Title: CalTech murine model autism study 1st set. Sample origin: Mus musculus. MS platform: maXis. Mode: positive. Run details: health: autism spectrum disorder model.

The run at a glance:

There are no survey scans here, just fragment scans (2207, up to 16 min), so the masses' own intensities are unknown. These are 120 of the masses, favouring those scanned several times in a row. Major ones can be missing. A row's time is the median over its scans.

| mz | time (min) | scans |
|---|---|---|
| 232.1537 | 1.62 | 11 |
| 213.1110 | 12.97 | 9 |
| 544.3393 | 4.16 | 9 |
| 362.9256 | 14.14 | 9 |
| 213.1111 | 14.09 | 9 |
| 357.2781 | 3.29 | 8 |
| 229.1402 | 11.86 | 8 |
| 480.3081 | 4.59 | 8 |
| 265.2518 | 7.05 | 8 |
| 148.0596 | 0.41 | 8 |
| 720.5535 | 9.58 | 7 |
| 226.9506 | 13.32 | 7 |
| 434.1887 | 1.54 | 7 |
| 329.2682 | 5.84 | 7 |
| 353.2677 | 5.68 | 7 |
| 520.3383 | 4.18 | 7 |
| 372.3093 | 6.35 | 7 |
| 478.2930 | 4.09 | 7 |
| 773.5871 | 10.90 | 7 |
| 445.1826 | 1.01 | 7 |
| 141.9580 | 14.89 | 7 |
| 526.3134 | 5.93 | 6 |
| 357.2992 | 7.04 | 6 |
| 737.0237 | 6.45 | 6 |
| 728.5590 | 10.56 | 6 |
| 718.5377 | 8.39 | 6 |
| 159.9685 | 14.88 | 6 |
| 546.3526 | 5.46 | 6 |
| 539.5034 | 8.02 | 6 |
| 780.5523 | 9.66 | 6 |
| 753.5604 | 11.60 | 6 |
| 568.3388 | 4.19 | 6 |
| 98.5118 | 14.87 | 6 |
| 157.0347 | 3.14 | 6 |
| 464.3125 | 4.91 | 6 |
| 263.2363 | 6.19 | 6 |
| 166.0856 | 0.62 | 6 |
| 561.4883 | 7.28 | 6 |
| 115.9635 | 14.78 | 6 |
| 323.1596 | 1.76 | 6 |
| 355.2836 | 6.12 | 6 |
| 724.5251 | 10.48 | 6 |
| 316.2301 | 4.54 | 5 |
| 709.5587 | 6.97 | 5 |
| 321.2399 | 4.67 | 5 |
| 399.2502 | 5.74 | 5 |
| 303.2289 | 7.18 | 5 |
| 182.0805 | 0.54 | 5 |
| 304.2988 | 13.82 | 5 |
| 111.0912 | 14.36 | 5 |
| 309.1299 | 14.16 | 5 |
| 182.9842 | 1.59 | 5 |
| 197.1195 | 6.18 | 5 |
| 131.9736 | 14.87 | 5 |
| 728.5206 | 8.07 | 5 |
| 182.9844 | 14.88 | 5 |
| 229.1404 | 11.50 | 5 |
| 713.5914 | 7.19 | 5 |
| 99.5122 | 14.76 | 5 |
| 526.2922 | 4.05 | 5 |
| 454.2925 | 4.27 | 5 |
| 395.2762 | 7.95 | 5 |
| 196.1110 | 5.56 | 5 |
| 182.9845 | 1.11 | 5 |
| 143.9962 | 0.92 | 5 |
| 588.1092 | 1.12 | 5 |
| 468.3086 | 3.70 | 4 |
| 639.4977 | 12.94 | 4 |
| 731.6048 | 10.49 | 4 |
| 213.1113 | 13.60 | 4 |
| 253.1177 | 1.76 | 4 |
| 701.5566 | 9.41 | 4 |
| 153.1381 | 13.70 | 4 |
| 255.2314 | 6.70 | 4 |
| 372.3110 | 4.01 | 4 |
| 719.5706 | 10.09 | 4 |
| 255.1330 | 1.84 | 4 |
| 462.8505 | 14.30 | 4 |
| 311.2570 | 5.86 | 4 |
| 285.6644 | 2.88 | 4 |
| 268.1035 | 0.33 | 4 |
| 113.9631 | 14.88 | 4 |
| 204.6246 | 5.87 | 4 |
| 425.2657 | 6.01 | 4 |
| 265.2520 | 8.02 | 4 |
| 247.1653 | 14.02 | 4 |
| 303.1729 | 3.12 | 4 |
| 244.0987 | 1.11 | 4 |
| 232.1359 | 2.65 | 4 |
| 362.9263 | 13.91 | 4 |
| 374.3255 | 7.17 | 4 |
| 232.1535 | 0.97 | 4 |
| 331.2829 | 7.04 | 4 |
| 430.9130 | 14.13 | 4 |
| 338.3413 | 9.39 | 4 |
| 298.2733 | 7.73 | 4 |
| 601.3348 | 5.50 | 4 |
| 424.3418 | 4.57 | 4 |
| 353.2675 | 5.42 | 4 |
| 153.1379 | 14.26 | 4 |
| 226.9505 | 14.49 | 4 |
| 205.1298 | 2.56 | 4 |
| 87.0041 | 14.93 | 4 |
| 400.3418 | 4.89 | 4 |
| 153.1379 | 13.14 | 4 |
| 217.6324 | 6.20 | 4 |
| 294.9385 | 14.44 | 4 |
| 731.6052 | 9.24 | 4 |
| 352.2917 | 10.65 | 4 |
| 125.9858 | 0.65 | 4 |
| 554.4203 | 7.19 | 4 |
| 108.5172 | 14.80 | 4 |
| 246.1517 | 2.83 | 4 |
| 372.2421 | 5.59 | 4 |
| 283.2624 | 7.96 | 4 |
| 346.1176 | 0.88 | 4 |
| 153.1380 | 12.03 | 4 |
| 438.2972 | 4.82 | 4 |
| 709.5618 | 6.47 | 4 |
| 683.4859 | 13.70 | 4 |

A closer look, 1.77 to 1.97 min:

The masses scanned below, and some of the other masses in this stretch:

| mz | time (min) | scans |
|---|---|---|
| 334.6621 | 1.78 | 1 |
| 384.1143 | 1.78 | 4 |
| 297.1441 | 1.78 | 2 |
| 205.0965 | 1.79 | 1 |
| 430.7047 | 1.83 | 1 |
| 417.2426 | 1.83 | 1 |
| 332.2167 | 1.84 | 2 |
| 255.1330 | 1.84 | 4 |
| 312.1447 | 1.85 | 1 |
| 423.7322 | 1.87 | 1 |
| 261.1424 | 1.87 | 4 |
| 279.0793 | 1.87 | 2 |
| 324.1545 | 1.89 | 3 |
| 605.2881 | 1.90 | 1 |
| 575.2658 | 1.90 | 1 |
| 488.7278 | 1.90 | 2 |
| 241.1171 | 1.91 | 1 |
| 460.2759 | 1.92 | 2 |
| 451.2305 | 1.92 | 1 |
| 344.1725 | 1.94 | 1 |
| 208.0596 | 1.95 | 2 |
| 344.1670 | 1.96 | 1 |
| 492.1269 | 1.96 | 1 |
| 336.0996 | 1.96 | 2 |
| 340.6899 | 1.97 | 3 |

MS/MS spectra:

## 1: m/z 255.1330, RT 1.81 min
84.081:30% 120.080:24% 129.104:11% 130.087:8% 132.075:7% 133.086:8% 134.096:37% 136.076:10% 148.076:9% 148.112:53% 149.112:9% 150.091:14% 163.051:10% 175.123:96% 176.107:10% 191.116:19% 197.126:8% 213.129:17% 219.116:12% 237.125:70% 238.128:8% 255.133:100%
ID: [M+H]+ of C12H18N2O4; best candidate, uncertain: pyrraline, NC(CCCCn1c(C=O)ccc1CO)C(=O)O. (p = 0.52).
Annotated peaks:
84.081 C5H10N+
120.080 C8H10N+
130.087 C6H12NO2+
133.086 C6H13O3+
134.096 C9H12N+
136.076 C8H10NO+
148.112 C10H14N+
150.091 C9H12NO+
175.123 C11H15N2+
176.107 C11H14NO+
191.116 C11H15N2O+
255.133 C12H19N2O4+ (precursor)
Possible structures for C12H18N2O4 [M+H]+ (probability):
pyrraline, NC(CCCCn1c(C=O)ccc1CO)C(=O)O, p=0.52
something else, p=0.48

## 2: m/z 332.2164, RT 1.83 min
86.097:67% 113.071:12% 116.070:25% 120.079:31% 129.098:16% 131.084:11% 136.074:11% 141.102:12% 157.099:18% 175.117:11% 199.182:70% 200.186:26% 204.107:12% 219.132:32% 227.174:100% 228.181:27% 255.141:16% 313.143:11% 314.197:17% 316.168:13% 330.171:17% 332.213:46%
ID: Tentative composition C15H30N3O5+. (p = 0.58).
Annotated peaks:
86.097 C5H12N+
113.071 C5H9N2O+
116.070 C5H10NO2+
131.084 C10H11+
141.102 C7H13N2O+
219.132 C9H19N2O4+
227.174 C12H23N2O2+
332.213 C15H30N3O5+ (precursor)
Possible structures for C15H29N3O5 [M+H]+ (probability):
Leu-Leu-Ser, CC(C)CC(N)C(=O)NC(CC(C)C)C(=O)NC(CO)C(=O)O, p=0.13
Ile-Leu-Ser, CCC(C)C(N)C(=O)NC(CC(C)C)C(=O)NC(CO)C(=O)O, p=0.08
Ile-Ile-Ser, CCC(C)C(N)C(=O)NC(C(=O)NC(CO)C(=O)O)C(C)CC, p=0.06
Leu-Ile-Ser, CCC(C)C(NC(=O)C(N)CC(C)C)C(=O)NC(CO)C(=O)O, p=0.06
something else, p=0.67

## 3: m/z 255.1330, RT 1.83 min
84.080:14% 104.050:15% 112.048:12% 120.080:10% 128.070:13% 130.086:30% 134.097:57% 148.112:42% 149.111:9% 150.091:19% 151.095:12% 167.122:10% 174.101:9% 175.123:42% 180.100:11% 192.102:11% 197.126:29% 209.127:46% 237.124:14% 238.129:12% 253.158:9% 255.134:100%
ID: Tentative composition C12H19N2O4+. (p = 0.87).
Annotated peaks:
84.080 C5H10N+
104.050 C7H6N+
120.080 C8H10N+
128.070 C6H10NO2+
130.086 C6H12NO2+
134.097 C9H12N+
148.112 C10H14N+
150.091 C9H12NO+
151.095 C6H15O4+
175.123 C11H15N2+
180.100 C10H14NO2+
192.102 C11H14NO2+
209.127 C11H17N2O2+
238.129 C12H18N2O3+•
255.134 C12H19N2O4+ (precursor)

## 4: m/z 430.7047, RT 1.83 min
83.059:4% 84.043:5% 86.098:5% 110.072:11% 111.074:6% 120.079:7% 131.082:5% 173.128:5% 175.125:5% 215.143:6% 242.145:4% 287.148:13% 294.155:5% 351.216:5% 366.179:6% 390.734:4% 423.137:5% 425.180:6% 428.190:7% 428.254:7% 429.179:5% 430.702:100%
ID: Unassigned.

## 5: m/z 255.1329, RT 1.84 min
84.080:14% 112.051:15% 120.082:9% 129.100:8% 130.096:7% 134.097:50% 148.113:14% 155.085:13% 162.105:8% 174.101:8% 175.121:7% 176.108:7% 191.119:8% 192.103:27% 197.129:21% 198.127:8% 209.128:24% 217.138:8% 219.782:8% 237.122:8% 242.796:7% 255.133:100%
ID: C12H19N2O4+; most likely C12H18N2O4 as [M+H]+. No structure assigned.

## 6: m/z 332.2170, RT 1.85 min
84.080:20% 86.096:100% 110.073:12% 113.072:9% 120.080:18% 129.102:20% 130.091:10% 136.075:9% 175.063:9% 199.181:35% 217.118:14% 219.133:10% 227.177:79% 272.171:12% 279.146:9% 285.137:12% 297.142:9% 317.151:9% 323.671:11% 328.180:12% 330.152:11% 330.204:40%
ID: Tentative composition C15H30N3O5+. The call may need more than this one scan.

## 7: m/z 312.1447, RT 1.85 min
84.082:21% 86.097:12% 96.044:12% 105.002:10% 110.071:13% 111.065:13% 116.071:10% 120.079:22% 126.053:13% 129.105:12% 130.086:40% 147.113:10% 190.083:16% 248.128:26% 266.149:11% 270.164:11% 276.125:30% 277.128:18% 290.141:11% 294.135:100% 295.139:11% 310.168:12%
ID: Precursor loses H2O to 294.135, CH2O2 + H2O to 248.128. Small ions: 130.086 C6H12NO2+, 116.071 C5H10NO2+, 84.082 C5H10N+. Commonly read as 84.082 (lysine or pipecolate immonium), though other structures fit.

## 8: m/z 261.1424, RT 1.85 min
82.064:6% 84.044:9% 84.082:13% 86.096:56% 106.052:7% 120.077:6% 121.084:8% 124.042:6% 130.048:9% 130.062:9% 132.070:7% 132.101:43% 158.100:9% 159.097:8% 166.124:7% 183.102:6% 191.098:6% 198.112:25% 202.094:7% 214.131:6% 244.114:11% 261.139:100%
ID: Precursor loses C5H7NO3 to 132.101. Small ions: 121.084 C5H13O3+, 86.096 C5H12N+, 84.044 C4H6NO+, 82.064 C5H8N+. Commonly read as 86.096 (leucine or isoleucine immonium), 84.044 (glutamate or glutamine fragment), though other structures fit. Formula candidates: C11H21N2O5+, score 0.43. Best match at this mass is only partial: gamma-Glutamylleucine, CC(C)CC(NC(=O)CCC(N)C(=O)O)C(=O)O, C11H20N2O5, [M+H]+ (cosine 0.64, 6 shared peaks).

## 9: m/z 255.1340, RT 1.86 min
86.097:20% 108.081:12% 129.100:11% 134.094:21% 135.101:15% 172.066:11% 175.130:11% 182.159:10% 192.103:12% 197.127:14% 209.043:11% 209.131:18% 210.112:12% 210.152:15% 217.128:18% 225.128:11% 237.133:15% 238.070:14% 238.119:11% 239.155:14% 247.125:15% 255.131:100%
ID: Tentative composition C12H19N2O4+. A better scan would help confirm this.

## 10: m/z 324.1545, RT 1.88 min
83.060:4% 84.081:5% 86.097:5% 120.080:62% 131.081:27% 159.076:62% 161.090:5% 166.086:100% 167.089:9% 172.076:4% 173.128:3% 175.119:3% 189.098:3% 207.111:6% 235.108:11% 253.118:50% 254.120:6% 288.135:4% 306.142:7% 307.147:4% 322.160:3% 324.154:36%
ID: [M+H]+ of C15H21N3O5; probably Ala-Ser-Phe, CC(N)C(=O)NC(CO)C(=O)NC(Cc1ccccc1)C(=O)O or a near isomer. (p = 0.73).
Annotated peaks:
84.081 C5H10N+
86.097 C5H12N+
120.080 C8H10N+
131.081 C5H11N2O2+
159.076 C6H11N2O3+
166.086 C9H12NO2+
207.111 C11H15N2O2+
235.108 C12H15N2O3+
253.118 C12H17N2O4+
288.135 C15H18N3O3+
306.142 C15H20N3O4+
324.154 C15H22N3O5+ (precursor)

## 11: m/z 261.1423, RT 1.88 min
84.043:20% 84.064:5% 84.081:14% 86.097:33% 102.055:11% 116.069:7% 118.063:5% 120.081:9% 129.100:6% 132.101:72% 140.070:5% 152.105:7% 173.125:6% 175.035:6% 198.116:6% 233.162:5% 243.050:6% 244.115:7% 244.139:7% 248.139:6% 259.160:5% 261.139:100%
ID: Precursor loses C5H7NO3 to 132.101. Formula candidates: C11H21N2O5+, score 0.64. If right, neutral C11H20N2O5, [M+H]+. Under C11H21N2O5+: fragment formulas: 175.035 C5H7N2O5+, 140.070 C7H10NO2+, 132.101 C6H14NO2+, 120.081 C8H10N+, 116.069 C5H10NO2+, 102.055 C4H8NO2+, 86.097 C5H12N+, 84.081 C5H10N+, 84.043 C4H6NO+. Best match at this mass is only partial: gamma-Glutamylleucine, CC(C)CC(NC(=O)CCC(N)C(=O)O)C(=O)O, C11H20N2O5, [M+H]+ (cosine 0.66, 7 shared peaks). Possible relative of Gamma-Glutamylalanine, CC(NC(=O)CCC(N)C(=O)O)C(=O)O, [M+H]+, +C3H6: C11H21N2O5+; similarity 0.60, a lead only.

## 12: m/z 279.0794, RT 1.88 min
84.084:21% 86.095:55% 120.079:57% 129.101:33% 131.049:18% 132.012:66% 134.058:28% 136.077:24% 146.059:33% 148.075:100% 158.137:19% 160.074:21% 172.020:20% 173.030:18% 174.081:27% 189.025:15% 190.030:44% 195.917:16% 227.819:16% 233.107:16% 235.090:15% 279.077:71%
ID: C13H15N2O3S+; most likely C13H14N2O3S as [M+H]+. No structure assigned.

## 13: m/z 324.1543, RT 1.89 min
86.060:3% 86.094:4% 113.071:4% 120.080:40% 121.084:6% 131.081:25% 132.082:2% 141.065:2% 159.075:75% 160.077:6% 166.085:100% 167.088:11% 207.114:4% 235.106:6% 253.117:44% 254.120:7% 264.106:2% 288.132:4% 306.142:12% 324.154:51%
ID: [M+H]+ of C15H21N3O5; probably Ala-Ser-Phe, CC(N)C(=O)NC(CO)C(=O)NC(Cc1ccccc1)C(=O)O or a near isomer. (p = 0.74).
Annotated peaks:
113.071 C5H9N2O+
120.080 C8H10N+
131.081 C5H11N2O2+
159.075 C6H11N2O3+
166.085 C9H12NO2+
235.106 C12H15N2O3+
253.117 C12H17N2O4+
288.132 C15H18N3O3+
306.142 C15H20N3O4+
324.154 C15H22N3O5+ (precursor)

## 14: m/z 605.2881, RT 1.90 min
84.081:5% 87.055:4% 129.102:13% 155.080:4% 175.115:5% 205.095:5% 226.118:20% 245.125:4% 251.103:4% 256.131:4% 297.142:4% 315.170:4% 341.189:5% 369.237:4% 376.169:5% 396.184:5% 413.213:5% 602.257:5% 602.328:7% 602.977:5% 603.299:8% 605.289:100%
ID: Small ions: 129.102 C6H13N2O+, 87.055 C3H7N2O+, 84.081 C5H10N+. Commonly read as 84.081 (lysine or pipecolate immonium), though other structures fit.

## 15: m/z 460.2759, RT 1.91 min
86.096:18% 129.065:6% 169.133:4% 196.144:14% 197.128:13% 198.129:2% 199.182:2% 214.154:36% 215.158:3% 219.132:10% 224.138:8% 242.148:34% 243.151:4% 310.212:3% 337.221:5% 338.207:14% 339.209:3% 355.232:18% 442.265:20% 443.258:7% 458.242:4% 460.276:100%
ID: C20H38N5O7+; most likely C20H37N5O7 as [M+H]+. No structure assigned. (p = 0.98).
Annotated peaks:
86.096 C5H12N+
129.065 C5H9N2O2+
169.133 C9H17N2O+
196.144 C10H18N3O+
197.128 C10H17N2O2+
214.154 C10H20N3O2+
219.132 C9H19N2O4+
224.138 C11H18N3O2+
242.148 C11H20N3O3+
310.212 C16H28N3O3+
338.207 C17H28N3O4+
355.232 C17H31N4O4+
442.265 C20H36N5O6+
460.276 C20H38N5O7+ (precursor)

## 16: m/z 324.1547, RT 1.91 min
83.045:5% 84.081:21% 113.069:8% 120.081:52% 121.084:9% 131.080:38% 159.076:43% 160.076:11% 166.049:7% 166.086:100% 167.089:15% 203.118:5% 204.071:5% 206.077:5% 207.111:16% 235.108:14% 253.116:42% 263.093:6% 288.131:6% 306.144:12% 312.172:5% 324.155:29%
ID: [M+H]+ of C15H21N3O5; probably Ala-Ser-Phe, CC(N)C(=O)NC(CO)C(=O)NC(Cc1ccccc1)C(=O)O or a near isomer. (p = 0.72).
Annotated peaks:
84.081 C5H10N+
120.081 C8H10N+
131.080 C5H11N2O2+
159.076 C6H11N2O3+
166.049 C8H8NO3+
166.086 C9H12NO2+
203.118 C12H15N2O+
206.077 C6H12N3O5+
207.111 C11H15N2O2+
235.108 C12H15N2O3+
253.116 C12H17N2O4+
288.131 C15H18N3O3+
306.144 C15H20N3O4+
324.155 C15H22N3O5+ (precursor)

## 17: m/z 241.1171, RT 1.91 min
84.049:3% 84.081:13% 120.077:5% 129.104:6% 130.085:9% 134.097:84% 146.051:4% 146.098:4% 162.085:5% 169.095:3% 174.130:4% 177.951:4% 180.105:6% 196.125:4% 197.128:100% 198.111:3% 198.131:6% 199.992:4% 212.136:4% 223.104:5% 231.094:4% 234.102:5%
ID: Precursor loses CO2 to 197.128. Formula candidates: C11H17N2O4+, score 0.84. If right, neutral C11H16N2O4, [M+H]+. Under C11H17N2O4+: assigned product ions: 197.128 C10H17N2O2+, 134.097 C9H12N+, 130.085 C6H12NO2+, 84.081 C5H10N+.

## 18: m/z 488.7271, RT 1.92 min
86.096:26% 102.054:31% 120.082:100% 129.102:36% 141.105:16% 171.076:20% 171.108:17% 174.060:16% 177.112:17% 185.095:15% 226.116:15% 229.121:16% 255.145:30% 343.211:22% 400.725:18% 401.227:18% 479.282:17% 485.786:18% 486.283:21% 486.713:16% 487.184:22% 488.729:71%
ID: Small ions: 102.054 C4H8NO2+, 86.096 C5H12N+. Commonly read as 86.096 (leucine or isoleucine immonium), though other structures fit.

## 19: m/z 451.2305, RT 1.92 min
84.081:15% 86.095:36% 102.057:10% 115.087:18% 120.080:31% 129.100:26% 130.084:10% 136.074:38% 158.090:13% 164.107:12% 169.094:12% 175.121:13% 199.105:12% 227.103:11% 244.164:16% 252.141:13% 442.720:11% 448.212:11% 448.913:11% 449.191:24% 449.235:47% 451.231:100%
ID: Small ions: 164.107 C10H14NO+, 120.080 C8H10N+, 115.087 C5H11N2O+, 86.095 C5H12N+, 84.081 C5H10N+. Commonly read as 120.080 (phenylalanine immonium), 86.095 (leucine or isoleucine immonium), 84.081 (lysine or pipecolate immonium), though other structures fit.

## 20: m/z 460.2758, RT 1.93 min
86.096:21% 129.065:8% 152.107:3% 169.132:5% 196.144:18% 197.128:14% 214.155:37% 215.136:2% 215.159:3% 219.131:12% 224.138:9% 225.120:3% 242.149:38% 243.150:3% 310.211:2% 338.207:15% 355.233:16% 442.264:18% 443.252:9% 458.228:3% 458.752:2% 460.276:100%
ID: C20H38N5O7+; most likely C20H37N5O7 as [M+H]+. No structure assigned. (p = 0.99).
Annotated peaks:
86.096 C5H12N+
129.065 C5H9N2O2+
152.107 C9H14NO+
169.132 C9H17N2O+
196.144 C10H18N3O+
197.128 C10H17N2O2+
214.155 C10H20N3O2+
224.138 C11H18N3O2+
242.149 C11H20N3O3+
310.211 C16H28N3O3+
338.207 C17H28N3O4+
355.233 C17H31N4O4+
442.264 C20H36N5O6+
460.276 C20H38N5O7+ (precursor)

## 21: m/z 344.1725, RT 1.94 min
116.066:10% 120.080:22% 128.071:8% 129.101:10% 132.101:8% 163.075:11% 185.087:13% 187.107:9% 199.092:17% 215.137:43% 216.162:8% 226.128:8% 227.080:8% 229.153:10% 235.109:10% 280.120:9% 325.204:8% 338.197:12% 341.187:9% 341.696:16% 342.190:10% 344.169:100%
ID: Small ions: 128.071 C6H10NO2+, 120.080 C8H10N+. Commonly read as 120.080 (phenylalanine immonium), though other structures fit.

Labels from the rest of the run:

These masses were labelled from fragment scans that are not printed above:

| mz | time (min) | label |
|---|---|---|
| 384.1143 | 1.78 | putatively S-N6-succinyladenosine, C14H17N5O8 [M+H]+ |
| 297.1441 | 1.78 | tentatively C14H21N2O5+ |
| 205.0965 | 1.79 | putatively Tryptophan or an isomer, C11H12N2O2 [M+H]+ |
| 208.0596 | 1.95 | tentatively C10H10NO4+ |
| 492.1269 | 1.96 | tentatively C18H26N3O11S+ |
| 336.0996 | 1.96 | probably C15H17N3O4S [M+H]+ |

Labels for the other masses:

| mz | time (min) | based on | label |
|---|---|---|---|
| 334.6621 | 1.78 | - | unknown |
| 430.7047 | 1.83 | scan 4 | unknown |
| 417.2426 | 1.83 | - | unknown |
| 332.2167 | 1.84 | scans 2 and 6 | tentatively C15H30N3O5+ |
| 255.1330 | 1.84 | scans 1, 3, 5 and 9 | tentatively pyrraline, C12H18N2O4 [M+H]+ |
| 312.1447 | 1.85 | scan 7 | unknown |
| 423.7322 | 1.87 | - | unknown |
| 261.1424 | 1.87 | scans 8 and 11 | unknown |
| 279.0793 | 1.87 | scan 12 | probably C13H14N2O3S [M+H]+ |
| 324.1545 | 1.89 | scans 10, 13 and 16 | likely Ala-Ser-Phe or an isomer, C15H21N3O5 [M+H]+ |
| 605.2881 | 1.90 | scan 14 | unknown |
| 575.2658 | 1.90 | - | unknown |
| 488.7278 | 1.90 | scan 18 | unknown |
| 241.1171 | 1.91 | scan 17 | unknown |
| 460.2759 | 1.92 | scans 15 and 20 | probably C20H37N5O7 [M+H]+ |
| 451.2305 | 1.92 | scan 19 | unknown |
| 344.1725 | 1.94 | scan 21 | unknown |
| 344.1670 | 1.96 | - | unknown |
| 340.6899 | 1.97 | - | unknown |